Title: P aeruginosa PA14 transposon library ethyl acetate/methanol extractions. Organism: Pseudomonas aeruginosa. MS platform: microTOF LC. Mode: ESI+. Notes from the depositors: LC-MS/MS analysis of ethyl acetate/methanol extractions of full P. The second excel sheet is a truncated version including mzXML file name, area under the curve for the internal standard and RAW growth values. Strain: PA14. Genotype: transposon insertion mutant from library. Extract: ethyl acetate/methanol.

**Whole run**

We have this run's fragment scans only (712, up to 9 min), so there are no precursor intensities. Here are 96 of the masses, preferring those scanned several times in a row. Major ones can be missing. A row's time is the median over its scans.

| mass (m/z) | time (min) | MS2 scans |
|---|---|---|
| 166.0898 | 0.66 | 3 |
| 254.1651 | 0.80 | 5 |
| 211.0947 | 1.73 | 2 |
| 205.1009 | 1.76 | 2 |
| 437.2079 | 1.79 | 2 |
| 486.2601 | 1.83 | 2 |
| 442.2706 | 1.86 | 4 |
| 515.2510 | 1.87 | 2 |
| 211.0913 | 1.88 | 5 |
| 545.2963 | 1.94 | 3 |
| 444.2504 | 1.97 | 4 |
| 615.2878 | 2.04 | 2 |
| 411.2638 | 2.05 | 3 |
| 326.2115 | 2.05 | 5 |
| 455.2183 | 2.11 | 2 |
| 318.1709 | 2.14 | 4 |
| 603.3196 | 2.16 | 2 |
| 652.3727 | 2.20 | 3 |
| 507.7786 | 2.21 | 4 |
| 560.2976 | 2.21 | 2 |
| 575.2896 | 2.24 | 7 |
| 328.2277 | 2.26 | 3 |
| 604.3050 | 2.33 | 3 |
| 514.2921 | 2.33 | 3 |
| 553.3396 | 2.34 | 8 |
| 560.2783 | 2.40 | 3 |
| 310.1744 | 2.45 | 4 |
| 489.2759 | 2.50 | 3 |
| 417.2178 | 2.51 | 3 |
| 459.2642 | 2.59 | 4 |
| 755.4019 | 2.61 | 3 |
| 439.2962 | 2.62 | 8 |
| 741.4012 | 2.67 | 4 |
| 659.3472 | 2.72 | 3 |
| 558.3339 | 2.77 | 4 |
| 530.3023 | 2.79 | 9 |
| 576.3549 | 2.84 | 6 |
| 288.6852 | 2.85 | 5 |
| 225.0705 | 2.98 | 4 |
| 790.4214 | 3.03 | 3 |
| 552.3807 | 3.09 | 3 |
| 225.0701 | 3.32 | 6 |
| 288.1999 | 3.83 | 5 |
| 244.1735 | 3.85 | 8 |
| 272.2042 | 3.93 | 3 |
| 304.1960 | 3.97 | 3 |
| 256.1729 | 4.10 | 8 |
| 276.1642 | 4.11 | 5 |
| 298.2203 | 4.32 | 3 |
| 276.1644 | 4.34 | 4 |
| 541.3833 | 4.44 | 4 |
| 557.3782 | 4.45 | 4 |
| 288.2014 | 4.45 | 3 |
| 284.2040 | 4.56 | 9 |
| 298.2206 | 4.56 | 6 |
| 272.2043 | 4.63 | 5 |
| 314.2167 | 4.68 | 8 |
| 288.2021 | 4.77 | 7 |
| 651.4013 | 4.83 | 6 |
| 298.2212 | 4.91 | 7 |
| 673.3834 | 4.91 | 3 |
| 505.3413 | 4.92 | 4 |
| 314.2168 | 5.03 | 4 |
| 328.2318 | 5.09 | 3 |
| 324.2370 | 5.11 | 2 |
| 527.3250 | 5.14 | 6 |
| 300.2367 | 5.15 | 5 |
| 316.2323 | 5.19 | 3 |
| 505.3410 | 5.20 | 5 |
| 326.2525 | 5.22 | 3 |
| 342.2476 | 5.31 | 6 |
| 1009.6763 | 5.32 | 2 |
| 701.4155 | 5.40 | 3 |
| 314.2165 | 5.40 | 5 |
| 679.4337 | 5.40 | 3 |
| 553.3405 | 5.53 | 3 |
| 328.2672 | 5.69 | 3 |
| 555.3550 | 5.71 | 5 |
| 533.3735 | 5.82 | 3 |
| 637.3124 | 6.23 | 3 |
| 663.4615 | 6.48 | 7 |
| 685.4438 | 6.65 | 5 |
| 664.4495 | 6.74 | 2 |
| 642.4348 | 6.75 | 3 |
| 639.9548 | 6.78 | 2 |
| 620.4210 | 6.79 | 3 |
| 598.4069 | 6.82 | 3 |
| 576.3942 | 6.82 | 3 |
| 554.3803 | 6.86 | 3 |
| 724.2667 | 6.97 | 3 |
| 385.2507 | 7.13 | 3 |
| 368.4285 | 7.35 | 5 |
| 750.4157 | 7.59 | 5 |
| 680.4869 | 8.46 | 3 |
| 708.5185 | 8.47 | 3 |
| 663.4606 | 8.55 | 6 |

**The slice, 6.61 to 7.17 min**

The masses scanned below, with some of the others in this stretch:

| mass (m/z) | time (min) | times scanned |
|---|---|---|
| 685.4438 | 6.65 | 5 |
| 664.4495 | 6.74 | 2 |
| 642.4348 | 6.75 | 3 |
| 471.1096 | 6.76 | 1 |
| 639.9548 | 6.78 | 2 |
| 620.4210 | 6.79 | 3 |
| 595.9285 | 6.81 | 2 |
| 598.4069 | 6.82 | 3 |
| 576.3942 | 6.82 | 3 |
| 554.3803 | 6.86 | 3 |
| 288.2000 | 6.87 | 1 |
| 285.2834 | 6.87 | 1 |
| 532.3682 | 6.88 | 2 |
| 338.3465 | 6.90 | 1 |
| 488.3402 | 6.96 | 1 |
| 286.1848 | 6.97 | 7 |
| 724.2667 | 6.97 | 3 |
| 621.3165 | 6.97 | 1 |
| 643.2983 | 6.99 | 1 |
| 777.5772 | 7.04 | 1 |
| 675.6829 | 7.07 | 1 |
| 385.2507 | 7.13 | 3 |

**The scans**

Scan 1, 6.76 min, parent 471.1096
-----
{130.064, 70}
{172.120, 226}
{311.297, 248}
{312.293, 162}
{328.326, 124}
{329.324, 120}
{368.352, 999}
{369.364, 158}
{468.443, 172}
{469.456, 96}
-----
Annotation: Tentative composition C26H16N4NaO4+. This ion alone may not settle the call. Some main peaks are unassigned, so the spectrum may be mixed.

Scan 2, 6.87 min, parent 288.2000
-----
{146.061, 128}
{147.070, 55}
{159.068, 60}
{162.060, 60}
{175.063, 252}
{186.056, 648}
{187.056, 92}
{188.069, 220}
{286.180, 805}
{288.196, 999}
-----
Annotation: Likely calcium adduct ion: CaC17H30N+. Confidence 0.56.

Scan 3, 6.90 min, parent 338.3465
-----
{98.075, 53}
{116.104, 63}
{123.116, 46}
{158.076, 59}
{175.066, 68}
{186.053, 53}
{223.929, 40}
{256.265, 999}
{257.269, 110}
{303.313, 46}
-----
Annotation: [M+H]+ of C22H43NO; a weak lead is N-cyclohexylhexadecanamide, CCCCCCCCCCCCCCCC(=O)NC1CCCCC1 or something close to it. This scan alone may not settle the call. Confidence 0.51.
Peaks:
  123.116: C9H15+
  256.265: C16H34NO+ (C6H10 lost)

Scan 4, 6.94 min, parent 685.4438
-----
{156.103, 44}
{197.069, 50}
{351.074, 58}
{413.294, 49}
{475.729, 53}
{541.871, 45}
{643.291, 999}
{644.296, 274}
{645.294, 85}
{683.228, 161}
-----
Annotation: Tentative composition C42H63NaO4P+. This ion alone may not settle the call. Some main peaks are unassigned, so the spectrum may be mixed.

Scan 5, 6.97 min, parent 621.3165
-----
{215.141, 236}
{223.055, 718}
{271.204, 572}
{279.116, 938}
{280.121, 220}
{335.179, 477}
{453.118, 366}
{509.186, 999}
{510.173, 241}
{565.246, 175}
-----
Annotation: Tentative composition C33H51O7P2+. Confidence 0.72.
Chance of each structure for C33H50O7P2 [M+H]+:
  CC(C)(C)c1ccc(OP2OCC3(CO2)COP(=O)(Oc2ccc(C(C)(C)C)cc2C(C)(C)C)OC3)c(C(C)(C)C)c1: 28%
  something else: 72%
Peaks:
  215.141: C15H19O+
  271.204: C19H27O+
  453.118: C21H27O7P2+
  509.186: C25H35O7P2+
  565.246: C29H43O7P2+ (C4H8 lost)

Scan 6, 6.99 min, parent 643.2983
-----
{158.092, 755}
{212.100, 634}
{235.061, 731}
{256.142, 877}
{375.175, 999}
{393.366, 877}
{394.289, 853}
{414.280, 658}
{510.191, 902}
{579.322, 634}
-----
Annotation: Tentative composition C33H50NaO7P2+. This ion alone may not settle the call.

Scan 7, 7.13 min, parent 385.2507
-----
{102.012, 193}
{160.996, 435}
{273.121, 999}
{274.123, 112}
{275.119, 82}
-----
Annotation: C19H37N4S2+; most likely C19H36N4S2 as [M+H]+. No structure assigned. Confidence 0.71.
Chance of each structure for C19H36N4S2 [M+H]+:
  6-(dioctylamino)-1H-1,3,5-triazine-2,4-dithione, CCCCCCCCN(CCCCCCCC)c1nc(=S)[nH]c(=S)[nH]1: 10%
  6-[bis(2-ethylhexyl)amino]-1H-1,3,5-triazine-2,4-dithione, CCCCC(CC)CN(CC(CC)CCCC)c1nc(=S)[nH]c(=S)[nH]1: 6%
  something else: 84%
Peaks:
  273.121: C11H21N4S2+

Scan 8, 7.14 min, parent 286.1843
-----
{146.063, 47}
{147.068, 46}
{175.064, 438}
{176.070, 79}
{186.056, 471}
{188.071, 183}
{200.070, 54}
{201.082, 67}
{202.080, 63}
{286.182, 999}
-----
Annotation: Likely calcium adduct ion: CaC15H29NNa+. Confidence 0.79.

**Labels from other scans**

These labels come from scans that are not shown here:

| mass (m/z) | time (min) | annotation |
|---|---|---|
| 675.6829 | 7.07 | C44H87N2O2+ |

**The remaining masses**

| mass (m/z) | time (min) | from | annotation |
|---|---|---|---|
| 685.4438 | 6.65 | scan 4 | tentatively C42H63NaO4P+ (the spectrum may be mixed) |
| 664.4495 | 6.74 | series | likely an ethoxylated polymer, one of a series with steps of C2H4O |
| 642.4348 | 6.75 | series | likely an ethoxylated polymer, one of a series with steps of C2H4O |
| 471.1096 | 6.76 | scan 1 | tentatively C26H16N4NaO4+ (the spectrum may be mixed) |
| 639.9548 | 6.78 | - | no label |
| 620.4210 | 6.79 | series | likely an ethoxylated polymer, one of a series with steps of C2H4O |
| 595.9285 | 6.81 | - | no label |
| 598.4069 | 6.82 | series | likely an ethoxylated polymer, one of a series with steps of C2H4O |
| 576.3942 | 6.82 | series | likely an ethoxylated polymer, one of a series with steps of C2H4O |
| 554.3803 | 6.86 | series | likely an ethoxylated polymer, one of a series with steps of C2H4O |
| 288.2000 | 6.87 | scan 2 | probably a calcium adduct ion |
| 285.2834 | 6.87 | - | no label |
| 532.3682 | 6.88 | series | likely an ethoxylated polymer, one of a series with steps of C2H4O |
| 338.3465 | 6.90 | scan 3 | tentatively N-cyclohexylhexadecanamide or an isomer, C22H43NO [M+H]+, usually a lab contaminant |
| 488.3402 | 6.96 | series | likely an ethoxylated polymer, one of a series with steps of C2H4O |
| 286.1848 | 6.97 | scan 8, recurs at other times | probably a calcium adduct ion (perhaps background, or a peak's tail) |
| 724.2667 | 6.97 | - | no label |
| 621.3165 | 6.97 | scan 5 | tentatively C33H51O7P2+ |
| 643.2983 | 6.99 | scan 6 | tentatively C33H50NaO7P2+ |
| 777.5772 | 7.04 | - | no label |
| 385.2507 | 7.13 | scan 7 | probably C19H36N4S2 [M+H]+ |